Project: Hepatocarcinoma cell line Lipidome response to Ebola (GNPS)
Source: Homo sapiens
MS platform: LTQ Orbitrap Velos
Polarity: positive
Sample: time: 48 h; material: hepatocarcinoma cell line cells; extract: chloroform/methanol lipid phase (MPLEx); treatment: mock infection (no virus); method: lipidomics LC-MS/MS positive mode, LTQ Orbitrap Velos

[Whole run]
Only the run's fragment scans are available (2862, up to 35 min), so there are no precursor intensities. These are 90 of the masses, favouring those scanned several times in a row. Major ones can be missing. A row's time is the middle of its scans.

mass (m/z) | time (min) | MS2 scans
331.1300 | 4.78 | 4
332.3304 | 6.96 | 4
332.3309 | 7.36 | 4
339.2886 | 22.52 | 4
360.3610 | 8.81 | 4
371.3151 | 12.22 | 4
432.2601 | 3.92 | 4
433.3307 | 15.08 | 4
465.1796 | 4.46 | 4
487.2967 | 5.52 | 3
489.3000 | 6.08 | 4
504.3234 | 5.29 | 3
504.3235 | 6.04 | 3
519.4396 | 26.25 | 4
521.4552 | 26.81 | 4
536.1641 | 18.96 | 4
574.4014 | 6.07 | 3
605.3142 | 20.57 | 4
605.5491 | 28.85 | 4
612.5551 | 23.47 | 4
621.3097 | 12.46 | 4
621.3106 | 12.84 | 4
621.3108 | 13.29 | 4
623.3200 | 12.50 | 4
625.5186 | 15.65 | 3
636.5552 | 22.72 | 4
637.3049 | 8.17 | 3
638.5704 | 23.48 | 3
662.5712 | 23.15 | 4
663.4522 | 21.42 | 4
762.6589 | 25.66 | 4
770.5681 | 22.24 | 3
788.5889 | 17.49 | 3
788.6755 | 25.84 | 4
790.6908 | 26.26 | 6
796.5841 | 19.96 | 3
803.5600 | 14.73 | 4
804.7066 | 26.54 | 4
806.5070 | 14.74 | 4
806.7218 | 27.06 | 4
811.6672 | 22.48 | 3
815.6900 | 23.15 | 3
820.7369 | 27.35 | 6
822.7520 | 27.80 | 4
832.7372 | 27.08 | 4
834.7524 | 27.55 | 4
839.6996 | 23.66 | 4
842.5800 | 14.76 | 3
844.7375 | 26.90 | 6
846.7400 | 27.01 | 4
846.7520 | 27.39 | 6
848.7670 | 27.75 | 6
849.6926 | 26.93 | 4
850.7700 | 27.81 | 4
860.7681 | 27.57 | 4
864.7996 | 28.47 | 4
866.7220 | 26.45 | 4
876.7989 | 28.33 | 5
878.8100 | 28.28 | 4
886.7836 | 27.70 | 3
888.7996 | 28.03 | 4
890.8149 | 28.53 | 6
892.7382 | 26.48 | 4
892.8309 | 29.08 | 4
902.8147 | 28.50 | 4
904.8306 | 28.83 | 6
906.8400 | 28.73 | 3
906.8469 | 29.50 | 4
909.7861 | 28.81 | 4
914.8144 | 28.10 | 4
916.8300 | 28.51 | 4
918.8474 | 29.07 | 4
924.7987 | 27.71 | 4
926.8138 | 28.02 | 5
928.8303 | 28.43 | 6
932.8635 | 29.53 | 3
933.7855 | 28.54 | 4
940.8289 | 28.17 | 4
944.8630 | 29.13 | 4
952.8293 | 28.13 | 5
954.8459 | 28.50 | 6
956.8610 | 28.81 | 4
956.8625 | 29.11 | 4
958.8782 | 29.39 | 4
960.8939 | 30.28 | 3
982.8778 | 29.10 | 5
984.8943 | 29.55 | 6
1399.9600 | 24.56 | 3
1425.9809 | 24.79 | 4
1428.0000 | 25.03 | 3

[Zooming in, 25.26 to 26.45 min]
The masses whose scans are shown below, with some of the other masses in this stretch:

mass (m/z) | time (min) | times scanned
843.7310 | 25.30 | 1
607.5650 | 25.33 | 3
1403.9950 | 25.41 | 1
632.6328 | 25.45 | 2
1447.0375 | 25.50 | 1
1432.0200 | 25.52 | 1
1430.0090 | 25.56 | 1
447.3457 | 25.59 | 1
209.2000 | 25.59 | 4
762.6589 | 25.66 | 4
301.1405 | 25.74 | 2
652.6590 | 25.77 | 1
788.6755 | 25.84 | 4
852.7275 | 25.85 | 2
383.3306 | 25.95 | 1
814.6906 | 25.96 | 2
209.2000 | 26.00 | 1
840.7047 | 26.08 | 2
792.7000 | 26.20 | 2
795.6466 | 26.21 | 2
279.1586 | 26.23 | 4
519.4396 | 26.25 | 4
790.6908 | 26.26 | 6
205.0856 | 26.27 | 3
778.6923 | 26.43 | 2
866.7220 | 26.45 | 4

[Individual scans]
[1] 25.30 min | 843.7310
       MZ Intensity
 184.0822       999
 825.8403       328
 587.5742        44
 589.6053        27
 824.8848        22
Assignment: Best ion formula, uncertain: C49H100N2O6P+. A better scan would help confirm this.

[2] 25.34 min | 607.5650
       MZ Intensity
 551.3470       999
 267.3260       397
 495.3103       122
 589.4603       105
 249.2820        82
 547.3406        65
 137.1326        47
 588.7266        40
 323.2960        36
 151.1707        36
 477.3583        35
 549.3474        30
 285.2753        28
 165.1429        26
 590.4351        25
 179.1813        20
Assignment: The ion is C39H75O4+. A better scan would help confirm this.

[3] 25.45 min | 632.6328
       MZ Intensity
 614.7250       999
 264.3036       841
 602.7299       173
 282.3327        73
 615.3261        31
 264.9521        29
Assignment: Likely inorganic or metal-containing ion.

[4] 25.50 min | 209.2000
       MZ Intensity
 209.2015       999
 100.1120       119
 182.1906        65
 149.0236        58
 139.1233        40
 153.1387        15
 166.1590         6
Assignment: Likely formula C13H24N2 ([M+H]+, ion C13H25N2+).
Annotated peaks:
100.1120 C6H14N+
139.1233 C8H15N2+
153.1387 C9H17N2+
166.1590 C11H20N+
182.1906 C12H24N+
209.2015 C13H25N2+ precursor

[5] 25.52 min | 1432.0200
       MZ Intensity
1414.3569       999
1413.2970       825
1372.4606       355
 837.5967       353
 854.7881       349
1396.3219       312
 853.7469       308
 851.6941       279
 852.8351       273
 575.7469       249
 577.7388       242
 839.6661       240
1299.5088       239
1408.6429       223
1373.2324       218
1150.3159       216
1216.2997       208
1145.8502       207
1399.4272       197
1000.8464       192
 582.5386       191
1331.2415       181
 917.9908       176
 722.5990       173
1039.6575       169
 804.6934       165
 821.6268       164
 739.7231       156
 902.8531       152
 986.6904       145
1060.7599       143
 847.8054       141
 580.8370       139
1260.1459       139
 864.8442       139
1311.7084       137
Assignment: Best ion formula, uncertain: C77H150NaO17P2+.

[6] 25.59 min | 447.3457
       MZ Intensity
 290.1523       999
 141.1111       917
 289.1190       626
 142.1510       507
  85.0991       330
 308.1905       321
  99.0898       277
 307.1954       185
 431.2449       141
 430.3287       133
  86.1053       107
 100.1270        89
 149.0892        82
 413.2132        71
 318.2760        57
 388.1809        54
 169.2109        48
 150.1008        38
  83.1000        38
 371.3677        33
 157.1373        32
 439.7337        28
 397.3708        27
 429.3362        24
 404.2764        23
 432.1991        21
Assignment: Best ion formula, uncertain: C28H47O4+. Some main peaks are unassigned, so the spectrum may be mixed.

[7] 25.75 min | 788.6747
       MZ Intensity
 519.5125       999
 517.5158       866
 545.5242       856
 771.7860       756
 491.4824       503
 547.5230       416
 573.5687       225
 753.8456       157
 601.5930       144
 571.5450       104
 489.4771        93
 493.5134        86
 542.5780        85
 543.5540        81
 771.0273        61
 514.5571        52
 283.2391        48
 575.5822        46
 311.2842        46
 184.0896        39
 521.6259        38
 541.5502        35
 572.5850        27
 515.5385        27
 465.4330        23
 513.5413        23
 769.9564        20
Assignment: Best ion formula, uncertain: C49H90NO6+.

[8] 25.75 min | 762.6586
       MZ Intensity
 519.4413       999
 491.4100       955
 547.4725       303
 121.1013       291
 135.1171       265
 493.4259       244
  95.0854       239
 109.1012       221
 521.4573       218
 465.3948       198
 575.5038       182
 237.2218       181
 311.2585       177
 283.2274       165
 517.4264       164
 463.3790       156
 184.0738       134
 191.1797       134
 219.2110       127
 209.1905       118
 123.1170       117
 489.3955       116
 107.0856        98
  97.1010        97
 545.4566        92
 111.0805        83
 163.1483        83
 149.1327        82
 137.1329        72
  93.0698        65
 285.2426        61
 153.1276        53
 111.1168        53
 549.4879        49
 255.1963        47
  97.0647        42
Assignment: Lipid: TG 44:3 (C47H84O6, [M+NH4]+). Sum composition; the individual chains are not resolved.
Annotated peaks:
93.0698 C7H9+
95.0854 C7H11+
97.0647 C6H9O+
97.1010 C7H13+
107.0856 C8H11+
109.1012 C8H13+
111.0805 C7H11O+
111.1168 C8H15+
121.1013 C9H13+
123.1170 C9H15+
135.1171 C10H15+
137.1329 C10H17+
149.1327 C11H17+
153.1276 C10H17O+
163.1483 C12H19+
191.1797 C14H23+
209.1905 C14H25O+
219.2110 C16H27+
237.2218 C16H29O+
255.1963 C15H27O3+
283.2274 C17H31O3+
285.2426 C17H33O3+
311.2585 C19H35O3+
463.3790 C29H51O4+
465.3948 C29H53O4+
489.3955 C31H53O4+
491.4100 C31H55O4+
493.4259 C31H57O4+
517.4264 C33H57O4+
519.4413 C33H59O4+
521.4573 C33H61O4+
545.4566 C35H61O4+
547.4725 C35H63O4+
549.4879 C35H65O4+
575.5038 C37H67O4+

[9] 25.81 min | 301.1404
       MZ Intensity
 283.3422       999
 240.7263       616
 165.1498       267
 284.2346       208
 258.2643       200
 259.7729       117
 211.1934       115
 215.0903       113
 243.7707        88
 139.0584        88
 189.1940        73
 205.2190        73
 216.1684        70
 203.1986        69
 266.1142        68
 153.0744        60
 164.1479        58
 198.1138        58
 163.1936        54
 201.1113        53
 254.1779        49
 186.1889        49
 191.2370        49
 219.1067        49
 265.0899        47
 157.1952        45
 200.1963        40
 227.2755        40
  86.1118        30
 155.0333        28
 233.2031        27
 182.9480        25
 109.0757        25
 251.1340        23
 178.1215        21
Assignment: Best ion formula, uncertain: C16H22NaO4+. A better scan would help confirm this. Some main peaks are unassigned, so the spectrum may be mixed.

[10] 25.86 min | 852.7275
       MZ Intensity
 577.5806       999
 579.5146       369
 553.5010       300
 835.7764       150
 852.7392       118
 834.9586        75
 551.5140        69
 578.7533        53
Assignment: The ion is C51H98NO8+. A better scan would help confirm this.

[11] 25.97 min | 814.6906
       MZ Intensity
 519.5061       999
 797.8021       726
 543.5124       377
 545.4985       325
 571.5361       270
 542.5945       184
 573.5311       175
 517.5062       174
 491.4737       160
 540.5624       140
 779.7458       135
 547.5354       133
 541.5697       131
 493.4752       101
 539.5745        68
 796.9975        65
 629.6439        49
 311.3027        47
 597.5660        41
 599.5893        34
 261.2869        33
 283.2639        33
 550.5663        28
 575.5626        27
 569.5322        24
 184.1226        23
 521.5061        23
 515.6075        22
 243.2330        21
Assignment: Best ion formula, uncertain: C51H92NO6+.

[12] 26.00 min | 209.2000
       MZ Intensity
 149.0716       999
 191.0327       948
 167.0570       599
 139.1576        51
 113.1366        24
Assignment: Likely siloxane background ion. A better scan would help confirm this.

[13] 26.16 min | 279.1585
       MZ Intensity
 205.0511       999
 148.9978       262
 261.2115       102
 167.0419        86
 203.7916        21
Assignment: The ion is C16H23O4+. A better scan would help confirm this. Some main peaks are unassigned, so the spectrum may be mixed.

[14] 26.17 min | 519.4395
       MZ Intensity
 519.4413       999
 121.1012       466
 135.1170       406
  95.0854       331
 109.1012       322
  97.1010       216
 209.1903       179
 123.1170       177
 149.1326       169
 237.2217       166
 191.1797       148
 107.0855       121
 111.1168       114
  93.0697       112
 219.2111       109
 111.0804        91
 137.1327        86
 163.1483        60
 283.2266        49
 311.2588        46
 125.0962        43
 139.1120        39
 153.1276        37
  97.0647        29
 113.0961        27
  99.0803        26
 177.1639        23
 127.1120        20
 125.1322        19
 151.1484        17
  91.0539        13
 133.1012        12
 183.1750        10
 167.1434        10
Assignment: The ion is C33H59O4+.
Annotated peaks:
93.0697 C7H9+
95.0854 C7H11+
97.0647 C6H9O+
97.1010 C7H13+
99.0803 C6H11O+
107.0855 C8H11+
109.1012 C8H13+
111.0804 C7H11O+
111.1168 C8H15+
113.0961 C7H13O+
121.1012 C9H13+
123.1170 C9H15+
125.0962 C8H13O+
125.1322 C9H17+
127.1120 C8H15O+
135.1170 C10H15+
137.1327 C10H17+
139.1120 C9H15O+
149.1326 C11H17+
153.1276 C10H17O+
163.1483 C12H19+
177.1639 C13H21+
191.1797 C14H23+
209.1903 C14H25O+
219.2111 C16H27+
237.2217 C16H29O+
283.2266 C17H31O3+
311.2588 C19H35O3+
519.4413 C33H59O4+ precursor

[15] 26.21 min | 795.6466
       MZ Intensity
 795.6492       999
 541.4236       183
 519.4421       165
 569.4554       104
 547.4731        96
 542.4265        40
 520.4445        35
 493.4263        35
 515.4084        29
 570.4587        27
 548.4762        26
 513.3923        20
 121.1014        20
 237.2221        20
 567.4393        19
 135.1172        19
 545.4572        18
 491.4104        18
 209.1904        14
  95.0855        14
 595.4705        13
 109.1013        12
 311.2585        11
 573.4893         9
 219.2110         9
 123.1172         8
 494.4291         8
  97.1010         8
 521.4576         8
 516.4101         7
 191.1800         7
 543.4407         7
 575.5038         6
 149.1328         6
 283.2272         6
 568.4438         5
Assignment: Likely formula C49H88O6 ([M+Na]+, ion C49H88NaO6+).
Annotated peaks:
95.0855 C7H11+
97.1010 C7H13+
109.1013 C8H13+
121.1014 C9H13+
123.1172 C9H15+
135.1172 C10H15+
209.1904 C14H25O+
219.2110 C16H27+
237.2221 C16H29O+
311.2585 C19H35O3+
491.4104 C31H55O4+
493.4263 C31H57O4+
519.4421 C33H59O4+
521.4576 C33H61O4+
545.4572 C35H61O4+
547.4731 C35H63O4+
567.4393 C35H60NaO4+
573.4893 C37H65O4+
595.4705 C37H64NaO4+
795.6492 C49H88NaO6+ precursor

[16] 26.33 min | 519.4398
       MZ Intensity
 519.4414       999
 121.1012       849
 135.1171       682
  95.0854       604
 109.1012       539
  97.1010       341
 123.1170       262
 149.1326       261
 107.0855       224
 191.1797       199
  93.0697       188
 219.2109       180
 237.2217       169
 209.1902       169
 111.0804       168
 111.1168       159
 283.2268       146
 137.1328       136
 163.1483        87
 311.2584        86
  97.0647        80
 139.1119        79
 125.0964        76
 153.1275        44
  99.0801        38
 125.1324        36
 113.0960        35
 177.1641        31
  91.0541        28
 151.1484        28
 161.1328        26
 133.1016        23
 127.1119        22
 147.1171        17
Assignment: The ion is C33H59O4+.
Annotated peaks:
93.0697 C7H9+
95.0854 C7H11+
97.0647 C6H9O+
97.1010 C7H13+
99.0801 C6H11O+
107.0855 C8H11+
109.1012 C8H13+
111.0804 C7H11O+
111.1168 C8H15+
113.0960 C7H13O+
121.1012 C9H13+
123.1170 C9H15+
125.0964 C8H13O+
125.1324 C9H17+
135.1171 C10H15+
137.1328 C10H17+
139.1119 C9H15O+
149.1326 C11H17+
153.1275 C10H17O+
163.1483 C12H19+
191.1797 C14H23+
209.1902 C14H25O+
219.2109 C16H27+
237.2217 C16H29O+
283.2268 C17H31O3+
311.2584 C19H35O3+
519.4414 C33H59O4+ precursor

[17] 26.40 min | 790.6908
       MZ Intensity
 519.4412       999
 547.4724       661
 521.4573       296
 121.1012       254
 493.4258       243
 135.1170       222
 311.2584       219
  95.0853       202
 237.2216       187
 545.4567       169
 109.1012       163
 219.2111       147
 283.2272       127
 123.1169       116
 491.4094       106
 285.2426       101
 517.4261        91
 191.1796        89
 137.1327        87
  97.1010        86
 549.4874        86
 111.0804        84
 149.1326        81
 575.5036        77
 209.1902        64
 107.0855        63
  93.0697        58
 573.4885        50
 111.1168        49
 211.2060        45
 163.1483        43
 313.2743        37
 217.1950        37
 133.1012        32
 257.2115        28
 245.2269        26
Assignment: Comes out with scan 15, and the two masses fit one molecule, C49H88O6, as [M+Na]+ there and [M+NH4]+ here. Lipid: TG 46:3 (C49H88O6, [M+NH4]+).
Annotated peaks:
93.0697 C7H9+
95.0853 C7H11+
97.1010 C7H13+
107.0855 C8H11+
109.1012 C8H13+
111.0804 C7H11O+
111.1168 C8H15+
121.1012 C9H13+
123.1169 C9H15+
135.1170 C10H15+
137.1327 C10H17+
149.1326 C11H17+
163.1483 C12H19+
191.1796 C14H23+
209.1902 C14H25O+
211.2060 C14H27O+
219.2111 C16H27+
237.2216 C16H29O+
283.2272 C17H31O3+
285.2426 C17H33O3+
311.2584 C19H35O3+
491.4094 C31H55O4+
493.4258 C31H57O4+
517.4261 C33H57O4+
519.4412 C33H59O4+
521.4573 C33H61O4+
545.4567 C35H61O4+
547.4724 C35H63O4+
549.4874 C35H65O4+
573.4885 C37H65O4+
575.5036 C37H67O4+

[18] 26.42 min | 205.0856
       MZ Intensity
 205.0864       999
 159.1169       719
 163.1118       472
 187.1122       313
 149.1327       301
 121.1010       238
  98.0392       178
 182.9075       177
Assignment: Not annotated.

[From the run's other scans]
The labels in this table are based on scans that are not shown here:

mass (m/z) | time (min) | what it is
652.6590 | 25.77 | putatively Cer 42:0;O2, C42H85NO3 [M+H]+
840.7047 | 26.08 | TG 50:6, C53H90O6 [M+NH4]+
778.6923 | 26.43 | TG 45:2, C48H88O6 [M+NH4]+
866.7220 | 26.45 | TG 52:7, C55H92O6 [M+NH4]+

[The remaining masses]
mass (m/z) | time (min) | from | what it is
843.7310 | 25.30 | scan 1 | tentatively C49H100N2O6P+
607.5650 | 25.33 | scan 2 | probably C39H75O4+
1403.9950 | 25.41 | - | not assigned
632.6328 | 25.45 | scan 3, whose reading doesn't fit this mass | not assigned
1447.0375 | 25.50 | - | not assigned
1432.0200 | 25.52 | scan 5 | tentatively C77H150NaO17P2+
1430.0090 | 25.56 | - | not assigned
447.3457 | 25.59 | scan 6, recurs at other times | tentatively C28H47O4+ (the spectrum may be mixed) (perhaps background, or a peak's tail)
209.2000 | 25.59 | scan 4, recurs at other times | probably C13H24N2 [M+H]+ (perhaps background, or a peak's tail)
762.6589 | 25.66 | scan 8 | TG 44:3, C47H84O6 [M+NH4]+
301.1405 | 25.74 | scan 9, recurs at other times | tentatively C16H22NaO4+ (the spectrum may be mixed) (perhaps background, or a peak's tail)
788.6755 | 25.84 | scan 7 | tentatively C49H90NO6+
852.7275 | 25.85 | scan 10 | probably C51H98NO8+
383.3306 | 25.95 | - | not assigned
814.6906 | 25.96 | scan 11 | tentatively C51H92NO6+
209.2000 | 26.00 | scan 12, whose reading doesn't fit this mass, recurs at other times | not assigned (perhaps background, or a peak's tail)
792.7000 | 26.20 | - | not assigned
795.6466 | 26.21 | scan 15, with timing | probably [M+Na]+ of the molecule that gives 790.6908 (TG 46:3)
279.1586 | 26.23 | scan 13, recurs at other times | probably C16H23O4+ (the spectrum may be mixed) (perhaps background, or a peak's tail)
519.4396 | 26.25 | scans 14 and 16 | C33H59O4+
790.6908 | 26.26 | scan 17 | TG 46:3, C49H88O6 [M+NH4]+
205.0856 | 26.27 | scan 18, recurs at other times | not assigned (perhaps background, or a peak's tail)

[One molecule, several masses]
- At 26.26 min, 2 masses probably come from one molecule, TG 46:3 (C49H88O6): 790.6908 [M+NH4]+ and 795.6466 [M+Na]+.